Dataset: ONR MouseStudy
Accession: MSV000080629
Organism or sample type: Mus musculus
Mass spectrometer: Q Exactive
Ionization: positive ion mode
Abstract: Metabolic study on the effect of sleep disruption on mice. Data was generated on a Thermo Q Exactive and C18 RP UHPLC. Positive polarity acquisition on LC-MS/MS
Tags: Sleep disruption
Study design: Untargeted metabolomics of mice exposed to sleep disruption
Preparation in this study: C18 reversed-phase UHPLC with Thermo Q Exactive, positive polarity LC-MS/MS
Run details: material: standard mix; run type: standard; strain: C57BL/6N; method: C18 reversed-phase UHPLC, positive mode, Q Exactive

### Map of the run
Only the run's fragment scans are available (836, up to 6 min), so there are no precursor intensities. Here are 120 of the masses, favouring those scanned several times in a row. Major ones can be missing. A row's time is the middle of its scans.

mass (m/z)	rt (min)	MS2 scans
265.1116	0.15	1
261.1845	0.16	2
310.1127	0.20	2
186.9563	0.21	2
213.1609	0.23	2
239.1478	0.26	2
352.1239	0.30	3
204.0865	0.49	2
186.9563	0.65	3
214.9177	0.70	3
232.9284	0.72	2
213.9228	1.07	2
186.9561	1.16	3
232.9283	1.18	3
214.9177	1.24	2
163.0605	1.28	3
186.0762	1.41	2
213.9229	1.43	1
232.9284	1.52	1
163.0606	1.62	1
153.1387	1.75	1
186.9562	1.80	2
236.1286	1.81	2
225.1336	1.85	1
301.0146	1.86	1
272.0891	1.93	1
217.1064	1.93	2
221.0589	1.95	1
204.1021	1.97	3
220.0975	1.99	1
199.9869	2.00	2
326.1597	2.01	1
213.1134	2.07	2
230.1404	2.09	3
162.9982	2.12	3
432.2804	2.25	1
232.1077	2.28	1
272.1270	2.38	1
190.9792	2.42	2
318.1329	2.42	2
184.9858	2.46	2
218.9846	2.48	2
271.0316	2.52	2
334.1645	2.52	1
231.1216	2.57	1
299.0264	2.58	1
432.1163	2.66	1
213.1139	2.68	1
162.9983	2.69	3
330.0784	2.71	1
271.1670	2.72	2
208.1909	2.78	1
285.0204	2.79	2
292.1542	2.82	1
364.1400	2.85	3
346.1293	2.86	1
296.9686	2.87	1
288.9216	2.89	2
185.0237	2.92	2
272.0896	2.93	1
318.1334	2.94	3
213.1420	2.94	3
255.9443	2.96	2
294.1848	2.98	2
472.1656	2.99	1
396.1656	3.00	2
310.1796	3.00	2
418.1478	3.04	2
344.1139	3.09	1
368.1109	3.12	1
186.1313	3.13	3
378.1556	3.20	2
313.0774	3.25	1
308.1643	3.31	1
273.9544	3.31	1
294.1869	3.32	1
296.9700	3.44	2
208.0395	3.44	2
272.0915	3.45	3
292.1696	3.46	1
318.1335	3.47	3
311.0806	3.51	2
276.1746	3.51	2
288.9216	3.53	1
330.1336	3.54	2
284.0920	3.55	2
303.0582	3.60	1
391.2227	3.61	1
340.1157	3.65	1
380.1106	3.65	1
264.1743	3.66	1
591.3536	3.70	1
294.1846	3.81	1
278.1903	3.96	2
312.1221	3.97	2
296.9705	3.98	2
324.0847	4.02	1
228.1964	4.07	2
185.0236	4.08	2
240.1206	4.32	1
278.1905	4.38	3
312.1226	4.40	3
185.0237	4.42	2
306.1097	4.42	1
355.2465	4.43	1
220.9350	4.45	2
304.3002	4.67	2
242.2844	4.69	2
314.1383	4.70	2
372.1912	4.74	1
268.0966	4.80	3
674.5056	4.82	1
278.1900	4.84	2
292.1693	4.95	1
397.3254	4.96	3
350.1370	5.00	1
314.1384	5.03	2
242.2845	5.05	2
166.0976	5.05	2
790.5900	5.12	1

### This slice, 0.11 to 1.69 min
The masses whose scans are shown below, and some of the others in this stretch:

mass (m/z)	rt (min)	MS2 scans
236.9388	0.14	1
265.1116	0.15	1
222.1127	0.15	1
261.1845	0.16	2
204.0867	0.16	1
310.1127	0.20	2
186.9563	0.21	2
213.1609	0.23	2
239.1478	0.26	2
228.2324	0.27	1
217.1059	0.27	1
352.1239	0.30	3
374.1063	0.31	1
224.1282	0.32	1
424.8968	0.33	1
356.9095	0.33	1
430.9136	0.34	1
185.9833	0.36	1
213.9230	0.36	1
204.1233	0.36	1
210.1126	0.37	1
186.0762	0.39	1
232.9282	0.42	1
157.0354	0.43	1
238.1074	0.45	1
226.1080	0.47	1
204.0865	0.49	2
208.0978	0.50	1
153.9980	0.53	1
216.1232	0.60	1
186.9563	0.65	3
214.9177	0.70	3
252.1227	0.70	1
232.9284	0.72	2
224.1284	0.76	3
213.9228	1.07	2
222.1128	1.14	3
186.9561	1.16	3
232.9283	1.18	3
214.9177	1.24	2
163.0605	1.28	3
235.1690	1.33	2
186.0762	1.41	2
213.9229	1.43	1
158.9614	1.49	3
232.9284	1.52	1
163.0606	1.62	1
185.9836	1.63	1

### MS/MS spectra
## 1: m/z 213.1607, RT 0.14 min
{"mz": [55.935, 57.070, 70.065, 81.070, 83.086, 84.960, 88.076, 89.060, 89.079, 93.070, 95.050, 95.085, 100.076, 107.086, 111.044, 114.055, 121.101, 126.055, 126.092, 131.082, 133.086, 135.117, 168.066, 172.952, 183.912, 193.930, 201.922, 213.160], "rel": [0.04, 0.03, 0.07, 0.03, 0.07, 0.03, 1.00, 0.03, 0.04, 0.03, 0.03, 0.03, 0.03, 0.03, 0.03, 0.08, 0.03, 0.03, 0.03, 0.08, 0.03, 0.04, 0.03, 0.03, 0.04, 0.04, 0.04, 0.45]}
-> Best ion formula, uncertain: C11H21N2O2+. (p = 0.60).
Assigned peaks:
70.065 = C4H8N+ (C7H13NO2 lost)
83.086 = C6H11+ (C5H10N2O2 lost)
88.076 = C4H10NO+ (C7H11NO lost)
114.055 = C5H8NO2+ (C6H13N lost)
131.082 = C5H11N2O2+ (C6H10 lost)
135.117 = C10H15+ (CH6N2O2 lost)
213.160 = C11H21N2O2+ precursor

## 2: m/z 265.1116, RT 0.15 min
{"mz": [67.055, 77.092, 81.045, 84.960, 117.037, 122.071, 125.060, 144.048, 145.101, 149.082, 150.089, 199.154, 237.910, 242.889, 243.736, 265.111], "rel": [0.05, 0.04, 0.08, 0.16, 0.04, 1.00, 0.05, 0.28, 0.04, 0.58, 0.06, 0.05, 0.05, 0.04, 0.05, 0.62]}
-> The ion is C12H17N4OS+. (p = 1.00). Likely class: Diazines.
Assigned peaks:
67.055 = C5H7+ (C7H10N4OS lost)
81.045 = C4H5N2+ (C8H12N2OS lost)
117.037 = C5H9OS+ (C7H8N4 lost)
122.071 = C6H8N3+ (C6H9NOS lost)
144.048 = C6H10NOS+ (C6H7N3 lost)
149.082 = C7H9N4+ (C5H8OS lost)
265.111 = C12H17N4OS+ precursor

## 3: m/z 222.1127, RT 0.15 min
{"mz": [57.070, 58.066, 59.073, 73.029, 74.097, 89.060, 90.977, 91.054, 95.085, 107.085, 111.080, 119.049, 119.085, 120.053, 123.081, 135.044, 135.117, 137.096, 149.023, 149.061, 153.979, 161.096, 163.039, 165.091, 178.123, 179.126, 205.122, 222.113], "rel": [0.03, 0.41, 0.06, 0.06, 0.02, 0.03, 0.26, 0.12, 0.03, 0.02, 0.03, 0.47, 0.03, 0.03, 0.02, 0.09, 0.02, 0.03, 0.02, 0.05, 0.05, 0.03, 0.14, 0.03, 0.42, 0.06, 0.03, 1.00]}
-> The ion is C12H16NO3+. (p = 1.00).
Candidates for C12H16NO3 [M]+, with the chance of each:
C[N+](C)(C)CC(=O)c1ccc(C(=O)O)cc1 (in silico) (0.09)
C[N+](C)(C)C(C(=O)O)C(=O)c1ccccc1 (in silico) (0.07)
other (0.84)
Assigned peaks:
57.070 = C4H9+ (C8H7NO3 lost)
58.066 = C3H8N+ (C9H8O3 lost)
73.029 = C3H5O2+ (C9H11NO lost)
74.097 = C4H12N+ (C8H4O3 lost)
91.054 = C7H7+ (C5H9NO3 lost)
95.085 = C7H11+ (C5H5NO3 lost)
107.085 = C8H11+ (C4H5NO3 lost)
111.080 = C7H11O+ (C5H5NO2 lost)
119.049 = C8H7O+ (C4H9NO2 lost)
119.085 = C9H11+ (C3H5NO3 lost)
123.081 = C8H11O+ (C4H5NO2 lost)
135.044 = C8H7O2+ (C4H9NO lost)
135.117 = C10H15+ (C2HNO3 lost)
137.096 = C9H13O+ (C3H3NO2 lost)
149.023 = C8H5O3+ (C4H11N lost)
149.061 = C9H9O2+ (C3H7NO lost)
161.096 = C11H13O+ (CH3NO2 lost)
163.039 = C9H7O3+ (C3H9N lost)
165.091 = C10H13O2+ (C2H3NO lost)
178.123 = C11H16NO+ (CO2 lost)
222.113 = C12H16NO3+ precursor

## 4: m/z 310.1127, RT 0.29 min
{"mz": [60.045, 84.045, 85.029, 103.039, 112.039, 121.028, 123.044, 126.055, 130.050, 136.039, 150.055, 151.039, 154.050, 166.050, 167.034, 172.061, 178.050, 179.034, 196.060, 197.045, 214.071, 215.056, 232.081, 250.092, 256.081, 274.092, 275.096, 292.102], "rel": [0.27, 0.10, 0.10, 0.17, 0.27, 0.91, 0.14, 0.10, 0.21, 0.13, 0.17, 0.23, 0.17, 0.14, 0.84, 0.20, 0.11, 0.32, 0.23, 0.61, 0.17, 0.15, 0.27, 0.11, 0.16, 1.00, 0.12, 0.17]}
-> [M+H]+, C11H19NO9, CC(O)=NC1C(O)CC(O)(C(=O)O)OC1C(O)C(O)CO, N-acetylneuraminate [level 2] Alternative with the same formula: Aceneuramic acid (CC(=O)NC(C(O)CC(=O)C(=O)O)C(O)C(O)C(O)CO).
Assigned peaks:
60.045 = C2H6NO+
84.045 = C4H6NO+
85.029 = C4H5O2+
103.039 = C4H7O3+
112.039 = C5H6NO2+ (C6H14O7 lost)
121.028 = C7H5O2+
123.044 = C7H7O2+
126.055 = C6H8NO2+ (C5H12O7 lost)
130.050 = C5H8NO3+ (C6H12O6 lost)
136.039 = C7H6NO2+
150.055 = C8H8NO2+
151.039 = C8H7O3+
154.050 = C7H8NO3+
166.050 = C8H8NO3+
167.034 = C8H7O4+
172.061 = C7H10NO4+ (C4H10O5 lost)
178.050 = C9H8NO3+
179.034 = C9H7O4+
196.060 = C9H10NO4+
197.045 = C9H9O5+
214.071 = C9H12NO5+
215.056 = C9H11O6+
232.081 = C9H14NO6+ (C2H6O3 lost)
250.092 = C9H16NO7+ (C2H4O2 lost)
256.081 = C11H14NO6+ (3 H2O lost)
274.092 = C11H16NO7+ (2 H2O lost)
292.102 = C11H18NO8+ (H2O lost)

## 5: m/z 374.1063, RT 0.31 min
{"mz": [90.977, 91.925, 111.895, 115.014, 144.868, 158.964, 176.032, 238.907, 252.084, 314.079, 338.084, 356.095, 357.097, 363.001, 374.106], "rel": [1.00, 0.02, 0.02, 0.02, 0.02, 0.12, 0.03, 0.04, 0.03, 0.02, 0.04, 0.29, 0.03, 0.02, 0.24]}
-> The ion is C13H21NNaO10+. Another ion of the same compound would help confirm this. Some main peaks are unassigned, so the spectrum may be mixed.

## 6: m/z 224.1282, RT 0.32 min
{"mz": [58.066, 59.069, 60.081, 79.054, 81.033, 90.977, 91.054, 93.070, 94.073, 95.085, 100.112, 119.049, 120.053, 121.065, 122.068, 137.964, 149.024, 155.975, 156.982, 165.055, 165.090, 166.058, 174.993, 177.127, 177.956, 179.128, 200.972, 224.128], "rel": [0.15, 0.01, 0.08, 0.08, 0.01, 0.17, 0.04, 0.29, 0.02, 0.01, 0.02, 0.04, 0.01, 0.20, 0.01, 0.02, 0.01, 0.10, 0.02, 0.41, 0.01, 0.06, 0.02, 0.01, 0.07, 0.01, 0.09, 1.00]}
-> The ion is C12H18NO3+. (p = 1.00).
Assigned peaks:
58.066 = C3H8N+ (C9H10O3 lost)
60.081 = C3H10N+ (C9H8O3 lost)
79.054 = C6H7+ (C6H11NO3 lost)
91.054 = C7H7+ (C5H11NO3 lost)
93.070 = C7H9+ (C5H9NO3 lost)
100.112 = C6H14N+ (C6H4O3 lost)
119.049 = C8H7O+ (C4H11NO2 lost)
121.065 = C8H9O+ (C4H9NO2 lost)
165.055 = C9H9O3+ (C3H9N lost)
224.128 = C12H18NO3+ precursor

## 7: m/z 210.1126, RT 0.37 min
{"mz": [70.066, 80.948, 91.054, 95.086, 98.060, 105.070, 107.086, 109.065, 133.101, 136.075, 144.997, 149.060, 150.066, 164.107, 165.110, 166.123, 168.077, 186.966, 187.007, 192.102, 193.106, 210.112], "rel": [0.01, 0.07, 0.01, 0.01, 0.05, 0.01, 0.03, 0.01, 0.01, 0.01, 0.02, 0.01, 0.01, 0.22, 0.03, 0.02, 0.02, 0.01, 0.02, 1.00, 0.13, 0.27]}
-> Ion C11H16NO3+, likely [M+H]+ of C11H15NO3; structure open. (p = 0.96).
Candidates for C11H15NO3 [M+H]+, with the chance of each:
C=CC1C(O)OC=C2C(=O)N(C)CCC21 (0.12)
1-methyl-2-oxo-1-azaspiro[4.5]dec-6-ene-9-carboxylic acid, CN1C(=O)CCC12C=CCC(C(=O)O)C2 (0.05)
other (0.83)
Assigned peaks:
98.060 = C5H8NO+ (C6H8O2 lost)
164.107 = C10H14NO+ (CH2O2 lost)
192.102 = C11H14NO2+ (H2O lost)
210.112 = C11H16NO3+ precursor

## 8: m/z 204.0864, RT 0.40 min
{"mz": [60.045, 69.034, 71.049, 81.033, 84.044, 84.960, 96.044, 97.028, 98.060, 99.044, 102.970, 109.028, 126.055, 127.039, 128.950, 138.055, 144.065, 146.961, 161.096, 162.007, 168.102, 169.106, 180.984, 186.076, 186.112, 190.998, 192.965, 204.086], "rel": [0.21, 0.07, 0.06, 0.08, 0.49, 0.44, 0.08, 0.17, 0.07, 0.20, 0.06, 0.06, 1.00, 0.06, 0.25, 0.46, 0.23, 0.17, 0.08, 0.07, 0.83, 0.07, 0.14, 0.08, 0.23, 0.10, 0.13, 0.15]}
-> The ion is C8H14NO5+. (p = 1.00).
Candidates, with the chance of each:
CC(=O)NC1C(O)C(O)OC(CO)C1O as [M+H-H2O]+ (0.05)
CC1=NC2C(O1)OC(CO)C(O)C2O as [M+H]+ (0.04)
N-acetylglucosamine, CC(=O)NC1C(O)OC(CO)C(O)C1O as [M+H-H2O]+ (0.03)
other (0.88)
Assigned peaks:
60.045 = C2H6NO+ (C6H8O4 lost)
69.034 = C4H5O+ (C4H9NO4 lost)
71.049 = C4H7O+ (C4H7NO4 lost)
81.033 = C5H5O+ (C3H9NO4 lost)
84.044 = C4H6NO+ (C4H8O4 lost)
96.044 = C5H6NO+ (C3H8O4 lost)
97.028 = C5H5O2+ (C3H9NO3 lost)
98.060 = C5H8NO+ (C3H6O4 lost)
99.044 = C5H7O2+ (C3H7NO3 lost)
109.028 = C6H5O2+
126.055 = C6H8NO2+ (C2H6O3 lost)
127.039 = C6H7O3+ (C2H7NO2 lost)
138.055 = C7H8NO2+
144.065 = C6H10NO3+ (C2H4O2 lost)
186.076 = C8H12NO4+ (H2O lost)
204.086 = C8H14NO5+ precursor

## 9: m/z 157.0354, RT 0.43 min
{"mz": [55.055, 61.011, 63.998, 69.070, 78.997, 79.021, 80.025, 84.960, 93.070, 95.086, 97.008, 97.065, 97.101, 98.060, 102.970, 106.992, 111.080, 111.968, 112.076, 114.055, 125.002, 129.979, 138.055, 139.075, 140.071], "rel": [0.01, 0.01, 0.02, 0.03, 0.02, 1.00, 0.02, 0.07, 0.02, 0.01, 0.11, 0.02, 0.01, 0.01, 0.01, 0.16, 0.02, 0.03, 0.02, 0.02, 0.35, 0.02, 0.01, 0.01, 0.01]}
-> Best ion formula, uncertain: C4H13O2S2+. (p = 0.51).
Assigned peaks:
79.021 = C2H7OS+ (C2H6OS lost)

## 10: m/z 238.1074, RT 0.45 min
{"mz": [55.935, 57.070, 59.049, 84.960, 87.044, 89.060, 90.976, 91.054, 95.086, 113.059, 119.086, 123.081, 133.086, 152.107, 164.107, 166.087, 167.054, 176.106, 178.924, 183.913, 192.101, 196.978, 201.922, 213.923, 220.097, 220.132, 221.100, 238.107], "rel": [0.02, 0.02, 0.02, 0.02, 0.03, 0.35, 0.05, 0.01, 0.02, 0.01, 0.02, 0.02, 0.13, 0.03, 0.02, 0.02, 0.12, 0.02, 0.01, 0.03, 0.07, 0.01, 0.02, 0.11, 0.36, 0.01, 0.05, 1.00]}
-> The ion is C12H16NO4+. (p = 0.99).
Assigned peaks:
57.070 = C4H9+ (C8H7NO4 lost)
59.049 = C3H7O+ (C9H9NO3 lost)
87.044 = C4H7O2+ (C8H9NO2 lost)
89.060 = C4H9O2+ (C8H7NO2 lost)
95.086 = C7H11+ (C5H5NO4 lost)
119.086 = C9H11+ (C3H5NO4 lost)
123.081 = C8H11O+ (C4H5NO3 lost)
133.086 = C6H13O3+ (C6H3NO lost)
152.107 = C9H14NO+ (C3H2O3 lost)
164.107 = C10H14NO+ (C2H2O3 lost)
166.087 = C9H12NO2+ (C3H4O2 lost)
176.106 = C11H14NO+ (CH2O3 lost)
192.101 = C11H14NO2+ (CH2O2 lost)
220.097 = C12H14NO3+ (H2O lost)
238.107 = C12H16NO4+ precursor

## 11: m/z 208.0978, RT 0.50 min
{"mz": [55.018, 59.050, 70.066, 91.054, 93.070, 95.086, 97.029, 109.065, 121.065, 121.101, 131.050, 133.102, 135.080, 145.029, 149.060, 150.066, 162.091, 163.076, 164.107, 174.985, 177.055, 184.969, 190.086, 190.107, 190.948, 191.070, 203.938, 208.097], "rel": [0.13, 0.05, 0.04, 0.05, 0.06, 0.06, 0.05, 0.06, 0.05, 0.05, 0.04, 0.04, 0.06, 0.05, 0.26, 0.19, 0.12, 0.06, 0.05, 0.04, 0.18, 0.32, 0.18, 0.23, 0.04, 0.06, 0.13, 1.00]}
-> Best ion formula, uncertain: C11H14NO3+. (p = 0.69).
Assigned peaks:
55.018 = C3H3O+ (C8H11NO2 lost)
59.050 = C3H7O+ (C8H7NO2 lost)
70.066 = C4H8N+ (C7H6O3 lost)
91.054 = C7H7+ (C4H7NO3 lost)
93.070 = C7H9+ (C4H5NO3 lost)
95.086 = C7H11+ (C4H3NO3 lost)
97.029 = C5H5O2+ (C6H9NO lost)
109.065 = C7H9O+ (C4H5NO2 lost)
121.065 = C8H9O+ (C3H5NO2 lost)
121.101 = C9H13+ (C2HNO3 lost)
131.050 = C9H7O+ (C2H7NO2 lost)
133.102 = C10H13+ (CHNO3 lost)
135.080 = C9H11O+ (C2H3NO2 lost)
145.029 = C9H5O2+
149.060 = C9H9O2+ (C2H5NO lost)
162.091 = C10H12NO+ (CH2O2 lost)
163.076 = C10H11O2+ (CH3NO lost)
164.107 = C10H14NO+ (CO2 lost)
177.055 = C10H9O3+ (CH5N lost)
190.086 = C11H12NO2+ (H2O lost)
191.070 = C11H11O3+ (NH3 lost)
208.097 = C11H14NO3+ precursor

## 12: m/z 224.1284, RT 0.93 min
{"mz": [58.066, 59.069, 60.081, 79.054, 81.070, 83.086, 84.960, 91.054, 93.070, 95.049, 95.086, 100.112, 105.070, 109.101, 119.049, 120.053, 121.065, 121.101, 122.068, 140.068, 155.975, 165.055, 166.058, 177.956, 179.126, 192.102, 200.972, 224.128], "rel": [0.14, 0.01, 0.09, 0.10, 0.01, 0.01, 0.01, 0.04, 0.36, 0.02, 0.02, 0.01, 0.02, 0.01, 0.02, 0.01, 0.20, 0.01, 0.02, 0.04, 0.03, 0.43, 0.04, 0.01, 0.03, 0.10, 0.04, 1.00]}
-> The ion is C12H18NO3+. (p = 1.00).
Assigned peaks:
58.066 = C3H8N+ (C9H10O3 lost)
60.081 = C3H10N+ (C9H8O3 lost)
79.054 = C6H7+ (C6H11NO3 lost)
91.054 = C7H7+ (C5H11NO3 lost)
93.070 = C7H9+ (C5H9NO3 lost)
95.049 = C6H7O+ (C6H11NO2 lost)
119.049 = C8H7O+ (C4H11NO2 lost)
121.065 = C8H9O+ (C4H9NO2 lost)
165.055 = C9H9O3+ (C3H9N lost)
192.102 = C11H14NO2+ (CH4O lost)
224.128 = C12H18NO3+ precursor

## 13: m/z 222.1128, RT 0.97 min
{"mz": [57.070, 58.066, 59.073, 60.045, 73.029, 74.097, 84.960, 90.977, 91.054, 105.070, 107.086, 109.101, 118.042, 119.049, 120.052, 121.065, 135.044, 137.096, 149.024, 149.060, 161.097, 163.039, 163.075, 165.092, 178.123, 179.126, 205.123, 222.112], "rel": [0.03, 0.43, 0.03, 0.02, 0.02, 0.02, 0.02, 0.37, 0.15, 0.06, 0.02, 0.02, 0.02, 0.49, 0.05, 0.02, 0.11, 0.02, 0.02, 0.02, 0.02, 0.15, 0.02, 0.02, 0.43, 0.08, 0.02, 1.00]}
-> The ion is C12H16NO3+. (p = 1.00).
Candidates for C12H16NO3 [M]+, with the chance of each:
C[N+](C)(C)CC(=O)c1ccc(C(=O)O)cc1 (in silico) (0.09)
C[N+](C)(C)C(C(=O)O)C(=O)c1ccccc1 (in silico) (0.07)
other (0.84)
Assigned peaks:
57.070 = C4H9+ (C8H7NO3 lost)
58.066 = C3H8N+ (C9H8O3 lost)
73.029 = C3H5O2+ (C9H11NO lost)
91.054 = C7H7+ (C5H9NO3 lost)
105.070 = C8H9+ (C4H7NO3 lost)
107.086 = C8H11+ (C4H5NO3 lost)
119.049 = C8H7O+ (C4H9NO2 lost)
135.044 = C8H7O2+ (C4H9NO lost)
137.096 = C9H13O+ (C3H3NO2 lost)
161.097 = C11H13O+ (CH3NO2 lost)
163.039 = C9H7O3+ (C3H9N lost)
165.092 = C10H13O2+ (C2H3NO lost)
178.123 = C11H16NO+ (CO2 lost)
222.112 = C12H16NO3+ precursor

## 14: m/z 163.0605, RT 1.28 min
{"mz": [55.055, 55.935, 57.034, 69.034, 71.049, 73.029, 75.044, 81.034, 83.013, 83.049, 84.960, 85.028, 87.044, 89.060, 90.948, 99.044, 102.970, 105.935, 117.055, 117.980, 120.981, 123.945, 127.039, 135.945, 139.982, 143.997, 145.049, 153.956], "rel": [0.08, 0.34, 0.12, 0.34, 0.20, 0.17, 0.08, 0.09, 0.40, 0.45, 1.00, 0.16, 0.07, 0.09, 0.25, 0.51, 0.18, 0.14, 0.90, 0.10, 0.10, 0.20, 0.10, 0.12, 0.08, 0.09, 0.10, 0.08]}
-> The ion is C6H11O5+. (p = 1.00).
Assigned peaks:
55.055 = C4H7+ (C2H4O5 lost)
57.034 = C3H5O+ (C3H6O4 lost)
69.034 = C4H5O+ (C2H6O4 lost)
71.049 = C4H7O+ (C2H4O4 lost)
73.029 = C3H5O2+ (C3H6O3 lost)
75.044 = C3H7O2+ (C3H4O3 lost)
81.034 = C5H5O+
83.013 = C4H3O2+
83.049 = C5H7O+ (CH4O4 lost)
85.028 = C4H5O2+ (C2H6O3 lost)
87.044 = C4H7O2+ (C2H4O3 lost)
89.060 = C4H9O2+ (C2H2O3 lost)
99.044 = C5H7O2+ (CH2O2 + H2O lost)
117.055 = C5H9O3+ (CH2O2 lost)
127.039 = C6H7O3+ (2 H2O lost)
145.049 = C6H9O4+ (H2O lost)

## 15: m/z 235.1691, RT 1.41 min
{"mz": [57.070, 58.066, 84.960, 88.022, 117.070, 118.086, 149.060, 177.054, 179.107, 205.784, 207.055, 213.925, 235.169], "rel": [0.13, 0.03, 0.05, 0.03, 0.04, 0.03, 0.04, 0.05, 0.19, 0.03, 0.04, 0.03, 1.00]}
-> Ion C15H23O2+, likely [M+H]+ of C15H22O2; structure open. (p = 0.87).
Candidates for C15H22O2 [M+H]+, with the chance of each:
3,5-Ditert-butyl-4-hydroxybenzaldehyde, CC(C)(C)c1cc(C=O)cc(C(C)(C)C)c1O (0.34)
methyl 4-(2,3-dimethylpentan-2-yl)benzoate, CCC(C)C(C)(C)c1ccc(C(=O)OC)cc1 (0.08)
3,5-Di-tert-butylsalicylaldehyde, CC(C)(C)c1cc(C=O)c(O)c(C(C)(C)C)c1 (0.08)
other (0.50)
Assigned peaks:
57.070 = C4H9+ (C11H14O2 lost)
117.070 = C9H9+ (C6H14O2 lost)
149.060 = C9H9O2+ (C6H14 lost)
179.107 = C11H15O2+ (C4H8 lost)
235.169 = C15H23O2+ precursor

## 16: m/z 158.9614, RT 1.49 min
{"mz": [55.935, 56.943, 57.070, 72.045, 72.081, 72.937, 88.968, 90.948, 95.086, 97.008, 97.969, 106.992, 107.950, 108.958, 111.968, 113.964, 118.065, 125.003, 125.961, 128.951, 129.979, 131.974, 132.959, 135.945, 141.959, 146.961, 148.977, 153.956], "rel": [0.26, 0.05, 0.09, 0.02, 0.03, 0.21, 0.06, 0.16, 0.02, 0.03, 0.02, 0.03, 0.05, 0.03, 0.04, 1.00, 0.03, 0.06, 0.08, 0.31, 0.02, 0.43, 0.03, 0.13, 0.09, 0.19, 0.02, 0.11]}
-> Likely salt cluster ion. (p = 0.80)

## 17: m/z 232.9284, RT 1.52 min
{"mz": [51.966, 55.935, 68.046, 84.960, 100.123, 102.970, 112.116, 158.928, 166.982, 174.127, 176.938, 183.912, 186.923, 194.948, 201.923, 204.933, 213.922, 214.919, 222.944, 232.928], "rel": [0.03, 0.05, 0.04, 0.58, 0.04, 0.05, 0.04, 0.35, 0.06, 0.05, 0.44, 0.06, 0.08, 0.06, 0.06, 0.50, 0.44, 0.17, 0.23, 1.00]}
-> Likely inorganic or metal-containing ion. (p = 0.80)

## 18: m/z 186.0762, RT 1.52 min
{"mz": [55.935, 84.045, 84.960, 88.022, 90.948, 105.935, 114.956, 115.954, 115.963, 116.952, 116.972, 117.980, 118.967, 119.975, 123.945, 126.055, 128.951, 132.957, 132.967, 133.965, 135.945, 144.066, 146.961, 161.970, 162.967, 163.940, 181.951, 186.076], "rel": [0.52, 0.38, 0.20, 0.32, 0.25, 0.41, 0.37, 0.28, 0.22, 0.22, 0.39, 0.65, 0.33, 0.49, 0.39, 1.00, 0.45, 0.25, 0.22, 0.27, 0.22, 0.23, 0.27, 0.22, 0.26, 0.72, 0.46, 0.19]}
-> The ion is C8H12NO4+. This scan alone may not settle the call. Some main peaks are unassigned, so the spectrum may be mixed.

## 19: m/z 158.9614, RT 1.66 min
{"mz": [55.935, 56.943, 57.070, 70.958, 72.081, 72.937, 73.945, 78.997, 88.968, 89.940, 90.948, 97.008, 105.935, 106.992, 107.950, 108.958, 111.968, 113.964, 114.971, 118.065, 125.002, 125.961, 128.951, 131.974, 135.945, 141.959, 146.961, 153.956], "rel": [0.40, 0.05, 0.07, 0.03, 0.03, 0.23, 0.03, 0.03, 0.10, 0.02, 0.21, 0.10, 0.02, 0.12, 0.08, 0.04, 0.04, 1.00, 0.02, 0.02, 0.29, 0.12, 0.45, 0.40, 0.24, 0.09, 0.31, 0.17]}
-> Likely salt cluster ion. (p = 0.80)

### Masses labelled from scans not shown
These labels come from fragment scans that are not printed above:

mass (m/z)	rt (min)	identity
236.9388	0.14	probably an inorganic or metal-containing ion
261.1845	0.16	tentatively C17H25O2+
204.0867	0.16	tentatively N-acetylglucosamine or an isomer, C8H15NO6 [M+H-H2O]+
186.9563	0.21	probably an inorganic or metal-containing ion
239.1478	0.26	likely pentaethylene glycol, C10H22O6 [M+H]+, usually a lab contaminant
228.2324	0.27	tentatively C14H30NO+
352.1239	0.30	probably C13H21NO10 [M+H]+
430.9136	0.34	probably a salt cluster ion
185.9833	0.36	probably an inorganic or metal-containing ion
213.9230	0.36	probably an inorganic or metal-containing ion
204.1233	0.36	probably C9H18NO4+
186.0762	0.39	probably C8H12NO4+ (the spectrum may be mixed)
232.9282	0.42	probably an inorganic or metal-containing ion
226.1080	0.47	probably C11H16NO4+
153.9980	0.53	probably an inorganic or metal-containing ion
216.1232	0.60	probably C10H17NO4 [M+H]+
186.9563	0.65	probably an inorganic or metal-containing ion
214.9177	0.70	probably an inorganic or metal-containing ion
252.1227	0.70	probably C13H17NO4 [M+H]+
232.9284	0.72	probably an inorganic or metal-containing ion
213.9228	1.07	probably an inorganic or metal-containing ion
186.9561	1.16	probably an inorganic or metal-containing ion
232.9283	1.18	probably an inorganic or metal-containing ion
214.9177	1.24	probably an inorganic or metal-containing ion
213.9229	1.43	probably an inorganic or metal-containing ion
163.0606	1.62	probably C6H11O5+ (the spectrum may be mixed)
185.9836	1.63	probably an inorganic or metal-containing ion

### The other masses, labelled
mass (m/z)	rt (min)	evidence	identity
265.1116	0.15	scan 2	C12H17N4OS+
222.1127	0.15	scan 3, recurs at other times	C12H16NO3+ (perhaps background, or a peak's tail)
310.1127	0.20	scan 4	putatively N-acetylneuraminate or an isomer, C11H19NO9 [M+H]+
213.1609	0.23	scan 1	tentatively C11H21N2O2+
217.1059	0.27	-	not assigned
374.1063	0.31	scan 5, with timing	probably [M+Na]+ of the molecule that gives 352.1239 (C13H21NO10)
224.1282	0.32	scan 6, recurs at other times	C12H18NO3+ (perhaps background, or a peak's tail)
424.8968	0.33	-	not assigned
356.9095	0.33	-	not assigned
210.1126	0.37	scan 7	probably C11H15NO3 [M+H]+
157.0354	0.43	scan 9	tentatively C4H13O2S2+
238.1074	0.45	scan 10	C12H16NO4+
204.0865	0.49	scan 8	C8H14NO5+
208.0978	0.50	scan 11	tentatively C11H14NO3+
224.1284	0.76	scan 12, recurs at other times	C12H18NO3+ (perhaps background, or a peak's tail)
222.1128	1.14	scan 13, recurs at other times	C12H16NO3+ (perhaps background, or a peak's tail)
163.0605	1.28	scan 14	C6H11O5+
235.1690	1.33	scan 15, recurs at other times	probably C15H22O2 [M+H]+ (perhaps background, or a peak's tail)
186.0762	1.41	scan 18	probably C8H12NO4+ (the spectrum may be mixed)
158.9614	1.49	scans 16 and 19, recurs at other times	probably a salt cluster ion (perhaps background, or a peak's tail)
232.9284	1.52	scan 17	probably an inorganic or metal-containing ion

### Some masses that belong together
- At 0.30 min, 2 masses probably come from one molecule, C13H21NO10: 352.1239 [M+H]+ and 374.1063 [M+Na]+.